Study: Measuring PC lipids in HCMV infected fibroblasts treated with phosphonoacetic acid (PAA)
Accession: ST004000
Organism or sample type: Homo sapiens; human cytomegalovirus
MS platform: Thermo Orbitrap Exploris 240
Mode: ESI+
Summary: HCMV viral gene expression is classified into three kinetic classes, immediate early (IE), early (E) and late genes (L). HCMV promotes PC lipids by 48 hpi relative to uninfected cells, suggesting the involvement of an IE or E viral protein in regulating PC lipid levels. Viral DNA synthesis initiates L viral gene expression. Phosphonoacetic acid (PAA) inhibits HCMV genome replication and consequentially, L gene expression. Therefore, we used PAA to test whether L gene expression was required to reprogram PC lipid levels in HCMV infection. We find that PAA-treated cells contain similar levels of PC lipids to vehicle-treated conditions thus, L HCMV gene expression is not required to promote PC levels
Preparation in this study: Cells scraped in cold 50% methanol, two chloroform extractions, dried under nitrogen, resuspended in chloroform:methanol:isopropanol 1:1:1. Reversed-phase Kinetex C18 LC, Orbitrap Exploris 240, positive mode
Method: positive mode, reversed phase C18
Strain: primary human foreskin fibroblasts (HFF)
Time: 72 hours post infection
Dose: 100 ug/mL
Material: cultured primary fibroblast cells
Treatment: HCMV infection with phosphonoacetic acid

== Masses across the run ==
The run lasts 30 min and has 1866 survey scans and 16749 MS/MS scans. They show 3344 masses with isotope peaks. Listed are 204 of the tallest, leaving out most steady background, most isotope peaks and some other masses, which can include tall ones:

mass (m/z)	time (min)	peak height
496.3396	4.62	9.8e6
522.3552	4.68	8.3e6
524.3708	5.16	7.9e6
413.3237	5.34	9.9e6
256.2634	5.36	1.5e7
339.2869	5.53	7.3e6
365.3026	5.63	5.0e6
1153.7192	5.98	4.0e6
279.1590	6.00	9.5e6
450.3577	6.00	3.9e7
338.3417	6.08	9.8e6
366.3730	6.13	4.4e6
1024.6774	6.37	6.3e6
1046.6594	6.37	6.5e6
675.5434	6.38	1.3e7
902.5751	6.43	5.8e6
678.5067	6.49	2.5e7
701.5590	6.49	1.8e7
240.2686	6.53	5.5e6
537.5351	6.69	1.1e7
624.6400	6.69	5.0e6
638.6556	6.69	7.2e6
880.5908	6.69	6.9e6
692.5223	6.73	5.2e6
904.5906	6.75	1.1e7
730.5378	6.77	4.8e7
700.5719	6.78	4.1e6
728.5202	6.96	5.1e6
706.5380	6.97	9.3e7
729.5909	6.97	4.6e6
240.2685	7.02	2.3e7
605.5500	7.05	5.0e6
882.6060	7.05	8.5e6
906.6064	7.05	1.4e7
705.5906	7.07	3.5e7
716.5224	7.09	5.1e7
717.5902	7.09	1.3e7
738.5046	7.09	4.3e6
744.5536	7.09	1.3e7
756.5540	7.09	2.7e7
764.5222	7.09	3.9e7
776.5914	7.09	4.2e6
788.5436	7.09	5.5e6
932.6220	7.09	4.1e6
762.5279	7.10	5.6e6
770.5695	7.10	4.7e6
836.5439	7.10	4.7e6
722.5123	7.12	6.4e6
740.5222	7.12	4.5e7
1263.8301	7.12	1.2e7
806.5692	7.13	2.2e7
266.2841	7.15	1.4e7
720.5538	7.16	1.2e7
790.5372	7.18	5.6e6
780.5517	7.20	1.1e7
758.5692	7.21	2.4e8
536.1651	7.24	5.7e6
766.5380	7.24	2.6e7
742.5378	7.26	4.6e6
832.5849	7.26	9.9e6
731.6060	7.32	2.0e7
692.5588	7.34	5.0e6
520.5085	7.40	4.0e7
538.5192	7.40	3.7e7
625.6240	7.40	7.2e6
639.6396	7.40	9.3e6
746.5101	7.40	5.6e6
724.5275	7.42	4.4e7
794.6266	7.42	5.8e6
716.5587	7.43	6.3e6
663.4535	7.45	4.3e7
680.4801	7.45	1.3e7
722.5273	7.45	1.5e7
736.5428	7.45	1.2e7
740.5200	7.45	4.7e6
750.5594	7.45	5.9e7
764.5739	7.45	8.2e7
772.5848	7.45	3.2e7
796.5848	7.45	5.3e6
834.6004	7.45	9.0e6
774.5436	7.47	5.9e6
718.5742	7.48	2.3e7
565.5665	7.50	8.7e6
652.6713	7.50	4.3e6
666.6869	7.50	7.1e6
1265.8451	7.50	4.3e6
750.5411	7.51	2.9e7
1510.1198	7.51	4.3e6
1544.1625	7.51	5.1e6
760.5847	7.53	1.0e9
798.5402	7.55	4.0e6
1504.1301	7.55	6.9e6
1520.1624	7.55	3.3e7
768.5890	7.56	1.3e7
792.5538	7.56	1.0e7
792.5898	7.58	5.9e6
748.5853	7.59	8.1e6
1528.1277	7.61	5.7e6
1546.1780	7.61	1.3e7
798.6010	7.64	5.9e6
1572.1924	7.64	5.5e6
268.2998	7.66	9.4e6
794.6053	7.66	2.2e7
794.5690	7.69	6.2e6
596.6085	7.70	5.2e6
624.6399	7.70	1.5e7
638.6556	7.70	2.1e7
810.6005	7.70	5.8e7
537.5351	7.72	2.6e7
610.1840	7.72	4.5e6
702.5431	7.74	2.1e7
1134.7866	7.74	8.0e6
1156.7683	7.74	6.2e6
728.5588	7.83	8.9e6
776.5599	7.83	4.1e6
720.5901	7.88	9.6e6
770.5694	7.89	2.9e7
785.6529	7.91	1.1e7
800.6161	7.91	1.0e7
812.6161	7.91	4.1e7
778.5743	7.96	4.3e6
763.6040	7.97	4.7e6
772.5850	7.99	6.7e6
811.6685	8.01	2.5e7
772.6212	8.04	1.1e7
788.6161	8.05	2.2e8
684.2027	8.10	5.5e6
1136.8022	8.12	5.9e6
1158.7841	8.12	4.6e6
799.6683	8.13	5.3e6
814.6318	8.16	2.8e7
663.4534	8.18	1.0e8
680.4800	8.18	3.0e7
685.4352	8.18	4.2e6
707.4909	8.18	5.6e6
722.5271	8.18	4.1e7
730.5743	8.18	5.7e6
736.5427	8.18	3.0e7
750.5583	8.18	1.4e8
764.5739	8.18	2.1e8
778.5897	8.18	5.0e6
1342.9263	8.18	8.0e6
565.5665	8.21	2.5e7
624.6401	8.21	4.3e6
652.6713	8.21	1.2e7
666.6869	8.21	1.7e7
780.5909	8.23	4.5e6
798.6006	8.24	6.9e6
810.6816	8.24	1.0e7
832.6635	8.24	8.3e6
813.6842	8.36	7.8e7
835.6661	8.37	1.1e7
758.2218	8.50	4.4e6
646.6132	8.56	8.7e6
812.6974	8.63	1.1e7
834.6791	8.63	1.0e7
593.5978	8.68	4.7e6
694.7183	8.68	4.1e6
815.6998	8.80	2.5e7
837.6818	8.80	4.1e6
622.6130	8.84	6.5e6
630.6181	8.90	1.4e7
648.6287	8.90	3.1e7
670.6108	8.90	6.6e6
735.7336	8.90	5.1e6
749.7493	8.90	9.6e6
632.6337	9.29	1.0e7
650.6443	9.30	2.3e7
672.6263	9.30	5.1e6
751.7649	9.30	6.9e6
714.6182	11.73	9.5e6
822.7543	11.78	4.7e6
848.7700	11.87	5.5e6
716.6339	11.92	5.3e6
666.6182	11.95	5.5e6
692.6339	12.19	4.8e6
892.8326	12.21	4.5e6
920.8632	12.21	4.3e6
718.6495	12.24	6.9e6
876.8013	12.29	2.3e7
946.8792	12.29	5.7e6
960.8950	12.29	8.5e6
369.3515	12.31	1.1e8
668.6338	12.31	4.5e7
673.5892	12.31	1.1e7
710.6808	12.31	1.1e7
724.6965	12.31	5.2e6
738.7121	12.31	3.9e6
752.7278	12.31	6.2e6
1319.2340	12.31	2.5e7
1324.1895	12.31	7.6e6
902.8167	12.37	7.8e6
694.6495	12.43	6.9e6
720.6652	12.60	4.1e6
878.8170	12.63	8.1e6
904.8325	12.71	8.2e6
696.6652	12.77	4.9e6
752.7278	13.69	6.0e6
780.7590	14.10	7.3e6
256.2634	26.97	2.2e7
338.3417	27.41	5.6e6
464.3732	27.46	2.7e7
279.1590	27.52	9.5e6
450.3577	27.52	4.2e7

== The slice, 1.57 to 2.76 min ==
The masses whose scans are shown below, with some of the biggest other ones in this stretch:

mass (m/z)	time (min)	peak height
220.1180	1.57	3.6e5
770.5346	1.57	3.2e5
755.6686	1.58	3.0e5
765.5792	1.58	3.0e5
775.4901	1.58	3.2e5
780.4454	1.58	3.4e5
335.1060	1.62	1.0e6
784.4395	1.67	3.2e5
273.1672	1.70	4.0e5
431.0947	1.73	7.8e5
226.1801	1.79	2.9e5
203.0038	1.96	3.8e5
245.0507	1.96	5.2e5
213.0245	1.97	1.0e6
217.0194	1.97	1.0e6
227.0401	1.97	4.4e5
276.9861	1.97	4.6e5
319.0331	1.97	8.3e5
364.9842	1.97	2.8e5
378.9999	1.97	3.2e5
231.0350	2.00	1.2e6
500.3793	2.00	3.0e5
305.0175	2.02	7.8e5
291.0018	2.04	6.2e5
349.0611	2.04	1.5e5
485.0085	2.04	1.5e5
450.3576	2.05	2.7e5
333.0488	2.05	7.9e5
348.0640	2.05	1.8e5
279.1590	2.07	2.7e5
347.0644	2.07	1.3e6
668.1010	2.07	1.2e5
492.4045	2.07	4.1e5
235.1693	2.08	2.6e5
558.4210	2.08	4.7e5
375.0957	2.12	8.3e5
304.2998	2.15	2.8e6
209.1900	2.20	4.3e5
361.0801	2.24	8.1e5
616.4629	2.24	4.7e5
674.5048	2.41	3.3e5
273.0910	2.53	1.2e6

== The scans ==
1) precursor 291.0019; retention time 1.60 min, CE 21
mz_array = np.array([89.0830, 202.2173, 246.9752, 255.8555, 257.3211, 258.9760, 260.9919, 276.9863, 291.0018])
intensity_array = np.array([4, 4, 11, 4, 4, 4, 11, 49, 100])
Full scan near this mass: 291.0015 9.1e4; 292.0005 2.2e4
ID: Likely inorganic or metal-containing ion. Estimated probability 0.80.

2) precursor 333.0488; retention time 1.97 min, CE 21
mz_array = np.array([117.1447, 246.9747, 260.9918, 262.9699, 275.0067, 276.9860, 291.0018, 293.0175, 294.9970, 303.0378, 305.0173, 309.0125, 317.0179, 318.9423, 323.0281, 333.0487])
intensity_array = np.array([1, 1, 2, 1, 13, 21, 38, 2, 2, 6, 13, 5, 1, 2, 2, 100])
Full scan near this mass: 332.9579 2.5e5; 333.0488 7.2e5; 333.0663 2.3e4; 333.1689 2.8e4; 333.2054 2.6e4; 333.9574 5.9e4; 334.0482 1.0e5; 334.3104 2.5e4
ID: Likely metal adduct ion. Estimated probability 0.61.

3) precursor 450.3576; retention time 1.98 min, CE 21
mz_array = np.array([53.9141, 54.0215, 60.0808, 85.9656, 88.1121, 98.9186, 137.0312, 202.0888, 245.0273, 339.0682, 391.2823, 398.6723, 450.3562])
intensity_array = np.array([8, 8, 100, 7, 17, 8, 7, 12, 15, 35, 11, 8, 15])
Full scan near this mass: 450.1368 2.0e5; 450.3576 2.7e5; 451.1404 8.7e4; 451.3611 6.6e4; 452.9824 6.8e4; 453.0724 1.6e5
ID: Ion formula probably C27H48NO4+. A better scan would help confirm this. Estimated probability 0.79.
Assigned peaks: 60.0808 = C3H10N+ | 88.1121 = C5H14N+ | 450.3562 = precursor

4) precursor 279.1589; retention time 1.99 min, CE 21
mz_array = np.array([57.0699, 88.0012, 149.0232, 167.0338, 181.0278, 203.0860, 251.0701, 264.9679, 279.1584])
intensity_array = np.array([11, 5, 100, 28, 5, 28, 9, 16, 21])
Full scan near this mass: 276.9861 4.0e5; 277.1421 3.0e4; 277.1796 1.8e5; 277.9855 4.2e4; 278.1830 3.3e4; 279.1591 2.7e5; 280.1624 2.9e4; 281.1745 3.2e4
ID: [M+H]+ of C16H22O4; best candidate, uncertain: MEHP, CCCCC(CC)COC(=O)c1ccccc1C(=O)O. Estimated probability 0.64. Class: Benzene and substituted derivatives.
Candidates for C16H22O4 [M+H]+, with the chance of each: MEHP, CCCCC(CC)COC(=O)c1ccccc1C(=O)O (0.64) | Octyl hydrogen phthalate, CCCCCCCCOC(=O)c1ccccc1C(=O)O (0.04) | not listed (0.32)
Assigned peaks: 57.0699 = C4H9+ | 149.0232 = C8H5O3+ | 167.0338 = C8H7O4+ | 279.1584 = precursor

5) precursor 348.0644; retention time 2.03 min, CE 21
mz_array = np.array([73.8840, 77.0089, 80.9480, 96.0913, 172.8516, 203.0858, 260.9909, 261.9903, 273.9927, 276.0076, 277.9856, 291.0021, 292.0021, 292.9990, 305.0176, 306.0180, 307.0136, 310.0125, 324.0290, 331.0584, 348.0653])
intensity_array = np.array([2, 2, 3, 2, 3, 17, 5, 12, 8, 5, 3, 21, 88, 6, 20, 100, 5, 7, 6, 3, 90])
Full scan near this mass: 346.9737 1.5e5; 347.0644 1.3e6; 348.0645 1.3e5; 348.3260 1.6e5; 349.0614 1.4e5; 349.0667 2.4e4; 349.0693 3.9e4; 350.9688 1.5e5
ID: Precursor loses C3H6 to 306.0180, C4H8 to 292.0021. Tentative formulas, best first: C15H14N3O5S+ 0.10. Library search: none. The spectrum may be mixed.

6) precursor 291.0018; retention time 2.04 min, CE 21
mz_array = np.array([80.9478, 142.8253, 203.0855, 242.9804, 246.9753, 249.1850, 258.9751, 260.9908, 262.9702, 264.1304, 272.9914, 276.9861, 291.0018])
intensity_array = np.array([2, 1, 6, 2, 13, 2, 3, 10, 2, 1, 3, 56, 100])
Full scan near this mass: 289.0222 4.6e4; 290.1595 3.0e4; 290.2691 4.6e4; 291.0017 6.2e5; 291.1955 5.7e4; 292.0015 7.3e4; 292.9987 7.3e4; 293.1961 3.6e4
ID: Likely inorganic or metal-containing ion. Estimated probability 0.80.

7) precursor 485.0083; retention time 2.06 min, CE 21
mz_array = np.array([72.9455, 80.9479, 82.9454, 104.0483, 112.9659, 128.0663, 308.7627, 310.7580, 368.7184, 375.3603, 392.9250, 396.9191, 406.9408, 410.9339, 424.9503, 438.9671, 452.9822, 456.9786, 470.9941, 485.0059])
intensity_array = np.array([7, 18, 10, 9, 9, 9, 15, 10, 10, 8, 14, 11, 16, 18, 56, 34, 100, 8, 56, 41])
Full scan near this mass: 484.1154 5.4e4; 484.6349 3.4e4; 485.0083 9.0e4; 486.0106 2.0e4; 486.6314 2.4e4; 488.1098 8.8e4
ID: Likely inorganic or metal-containing ion. Estimated probability 0.80.

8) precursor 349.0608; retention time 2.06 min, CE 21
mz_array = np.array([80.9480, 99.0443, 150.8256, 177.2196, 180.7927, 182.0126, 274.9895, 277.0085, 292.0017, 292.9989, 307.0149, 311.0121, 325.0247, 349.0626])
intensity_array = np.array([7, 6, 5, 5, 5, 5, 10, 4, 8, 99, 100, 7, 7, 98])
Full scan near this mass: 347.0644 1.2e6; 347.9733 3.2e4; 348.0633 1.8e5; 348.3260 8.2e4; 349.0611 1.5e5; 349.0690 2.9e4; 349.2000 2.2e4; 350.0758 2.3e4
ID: Precursor loses C3H6 to 307.0149, C4H8 to 292.9989. Formula: undetermined. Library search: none.

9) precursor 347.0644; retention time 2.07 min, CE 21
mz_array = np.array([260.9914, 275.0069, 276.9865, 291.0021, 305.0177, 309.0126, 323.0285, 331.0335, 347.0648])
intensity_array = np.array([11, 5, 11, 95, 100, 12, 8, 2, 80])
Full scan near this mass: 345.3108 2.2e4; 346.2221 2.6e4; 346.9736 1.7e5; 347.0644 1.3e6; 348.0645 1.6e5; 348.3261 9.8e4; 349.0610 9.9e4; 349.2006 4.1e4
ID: Precursor loses C3H6 to 305.0177, C4H8 to 291.0021. Tentative formulas, best first: C10H19O11S+ 0.38. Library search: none.

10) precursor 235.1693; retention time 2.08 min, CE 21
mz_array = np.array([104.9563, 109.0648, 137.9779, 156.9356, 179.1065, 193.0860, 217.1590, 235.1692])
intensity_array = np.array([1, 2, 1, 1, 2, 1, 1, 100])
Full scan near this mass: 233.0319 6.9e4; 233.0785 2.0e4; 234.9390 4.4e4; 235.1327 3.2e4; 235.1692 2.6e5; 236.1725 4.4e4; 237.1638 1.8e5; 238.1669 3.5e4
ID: C15H23O2+; most likely C15H22O2 as [M+H]+. No structure assigned. Estimated probability 0.74.
Candidates for C15H22O2 [M+H]+, with the chance of each: CCCCCCCC(=O)Oc1ccc(C)cc1 (0.21) | Tetradymol, Cc1coc2c1CC1(C)C(C)CCCC1(O)C2 (0.03) | not listed (0.76)
Assigned peaks: 109.0648 = C7H9O+ | 179.1065 = C11H15O2+ | 217.1590 = C15H21O+ | 235.1692 = precursor

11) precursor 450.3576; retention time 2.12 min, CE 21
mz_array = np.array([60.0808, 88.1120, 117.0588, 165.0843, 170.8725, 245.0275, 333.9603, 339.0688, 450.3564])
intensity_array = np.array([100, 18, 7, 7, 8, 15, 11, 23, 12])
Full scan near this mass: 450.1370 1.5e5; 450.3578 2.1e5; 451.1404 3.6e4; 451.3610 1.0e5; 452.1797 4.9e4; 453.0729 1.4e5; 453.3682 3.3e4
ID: Ion formula probably C27H48NO4+. A better scan would help confirm this. Estimated probability 0.79.
Assigned peaks: 60.0808 = C3H10N+ | 88.1120 = C5H14N+ | 450.3564 = precursor

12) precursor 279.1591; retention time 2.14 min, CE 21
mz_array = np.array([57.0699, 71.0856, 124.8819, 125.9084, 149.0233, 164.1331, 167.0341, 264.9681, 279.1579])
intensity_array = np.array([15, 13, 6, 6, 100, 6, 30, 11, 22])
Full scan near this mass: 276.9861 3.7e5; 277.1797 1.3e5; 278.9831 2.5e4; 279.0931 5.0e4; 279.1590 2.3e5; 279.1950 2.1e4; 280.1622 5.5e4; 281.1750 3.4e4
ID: [M+H]+ of C16H22O4; best candidate, uncertain: MEHP, CCCCC(CC)COC(=O)c1ccccc1C(=O)O. Estimated probability 0.66. Class: Benzene and substituted derivatives.
Candidates for C16H22O4 [M+H]+, with the chance of each: MEHP, CCCCC(CC)COC(=O)c1ccccc1C(=O)O (0.66) | Octyl hydrogen phthalate, CCCCCCCCOC(=O)c1ccccc1C(=O)O (0.04) | not listed (0.30)
Assigned peaks: 57.0699 = C4H9+ | 71.0856 = C5H11+ | 149.0233 = C8H5O3+ | 167.0341 = C8H7O4+ | 279.1579 = precursor

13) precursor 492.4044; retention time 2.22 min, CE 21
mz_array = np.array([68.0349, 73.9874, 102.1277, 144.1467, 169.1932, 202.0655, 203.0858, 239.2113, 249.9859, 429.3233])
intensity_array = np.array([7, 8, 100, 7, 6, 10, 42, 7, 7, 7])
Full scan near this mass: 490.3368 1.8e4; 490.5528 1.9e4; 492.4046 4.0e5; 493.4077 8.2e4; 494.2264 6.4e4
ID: Ion formula probably C30H54NO4+. A better scan would help confirm this. Estimated probability 0.70.
Assigned peaks: 73.9874 = CNO3+ | 102.1277 = C6H16N+

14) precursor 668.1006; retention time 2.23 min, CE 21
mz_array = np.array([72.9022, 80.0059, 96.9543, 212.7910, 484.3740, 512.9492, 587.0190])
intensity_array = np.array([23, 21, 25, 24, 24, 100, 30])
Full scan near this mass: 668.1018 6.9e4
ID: Likely inorganic or metal-containing ion. Estimated probability 0.65.

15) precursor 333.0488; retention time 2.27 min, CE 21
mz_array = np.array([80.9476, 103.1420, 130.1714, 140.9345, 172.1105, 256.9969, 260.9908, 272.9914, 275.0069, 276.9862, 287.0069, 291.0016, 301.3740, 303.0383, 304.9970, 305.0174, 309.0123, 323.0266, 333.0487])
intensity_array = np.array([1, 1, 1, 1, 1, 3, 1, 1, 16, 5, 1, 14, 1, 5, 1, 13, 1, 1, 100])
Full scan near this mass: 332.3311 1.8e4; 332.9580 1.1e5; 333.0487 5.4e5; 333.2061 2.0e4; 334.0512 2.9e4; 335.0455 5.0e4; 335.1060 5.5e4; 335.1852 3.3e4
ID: Likely metal adduct ion. Estimated probability 0.61.

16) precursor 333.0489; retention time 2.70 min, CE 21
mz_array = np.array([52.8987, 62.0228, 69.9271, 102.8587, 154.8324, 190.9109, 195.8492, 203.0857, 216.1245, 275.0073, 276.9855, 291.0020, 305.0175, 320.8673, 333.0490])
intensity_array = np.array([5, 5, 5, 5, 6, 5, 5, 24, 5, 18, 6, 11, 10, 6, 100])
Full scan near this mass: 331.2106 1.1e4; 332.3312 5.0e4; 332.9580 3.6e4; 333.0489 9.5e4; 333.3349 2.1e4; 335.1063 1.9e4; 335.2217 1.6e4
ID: Precursor loses C2H4 to 305.0175, C3H6 to 291.0020, C4H8 to 276.9855. Tentative formulas, best first: C17H18BrO2+ 0.17. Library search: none.

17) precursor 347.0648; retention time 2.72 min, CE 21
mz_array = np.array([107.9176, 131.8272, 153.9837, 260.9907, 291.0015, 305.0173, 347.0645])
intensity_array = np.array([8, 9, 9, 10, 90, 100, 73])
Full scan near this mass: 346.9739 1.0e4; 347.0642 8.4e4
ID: Precursor loses C3H6 to 305.0173, C4H8 to 291.0015. Tentative formulas, best first: C18H20BrO2+ 0.10. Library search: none.

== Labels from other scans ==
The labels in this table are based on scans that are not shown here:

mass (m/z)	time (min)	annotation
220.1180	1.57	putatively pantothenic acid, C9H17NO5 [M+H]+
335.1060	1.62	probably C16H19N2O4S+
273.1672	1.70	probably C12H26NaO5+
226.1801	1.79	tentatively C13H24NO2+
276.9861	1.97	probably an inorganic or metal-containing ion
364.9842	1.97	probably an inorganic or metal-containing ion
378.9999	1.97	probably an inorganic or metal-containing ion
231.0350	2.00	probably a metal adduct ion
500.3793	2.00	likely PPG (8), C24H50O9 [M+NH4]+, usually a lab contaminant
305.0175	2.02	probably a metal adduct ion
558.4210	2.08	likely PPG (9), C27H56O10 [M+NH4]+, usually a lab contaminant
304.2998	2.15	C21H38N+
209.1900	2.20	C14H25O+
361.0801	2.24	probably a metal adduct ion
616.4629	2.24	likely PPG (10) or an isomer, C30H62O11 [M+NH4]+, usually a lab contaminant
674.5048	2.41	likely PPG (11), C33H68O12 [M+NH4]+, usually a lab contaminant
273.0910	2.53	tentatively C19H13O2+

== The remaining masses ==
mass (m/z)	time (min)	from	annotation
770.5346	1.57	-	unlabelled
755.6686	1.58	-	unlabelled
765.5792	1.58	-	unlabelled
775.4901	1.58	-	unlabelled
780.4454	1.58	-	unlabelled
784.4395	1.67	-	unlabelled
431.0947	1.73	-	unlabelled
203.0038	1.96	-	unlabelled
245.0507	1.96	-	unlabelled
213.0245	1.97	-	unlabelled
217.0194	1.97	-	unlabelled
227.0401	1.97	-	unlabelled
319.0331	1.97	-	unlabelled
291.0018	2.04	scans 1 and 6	probably an inorganic or metal-containing ion
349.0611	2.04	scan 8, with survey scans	probably an isotope peak of 347.0644
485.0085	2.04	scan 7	probably an inorganic or metal-containing ion
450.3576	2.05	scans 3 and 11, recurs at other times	tentatively C27H48NO4+ (perhaps background, or a peak's tail)
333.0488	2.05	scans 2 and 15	probably a metal adduct ion
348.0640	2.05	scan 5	unlabelled
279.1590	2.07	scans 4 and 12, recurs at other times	tentatively MEHP, C16H22O4 [M+H]+, usually a lab contaminant (perhaps background, or a peak's tail)
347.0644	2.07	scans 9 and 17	unlabelled
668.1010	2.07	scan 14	probably an inorganic or metal-containing ion
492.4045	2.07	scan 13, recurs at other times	tentatively C30H54NO4+ (perhaps background, or a peak's tail)
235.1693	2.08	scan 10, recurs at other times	probably C15H22O2 [M+H]+ (perhaps background, or a peak's tail)
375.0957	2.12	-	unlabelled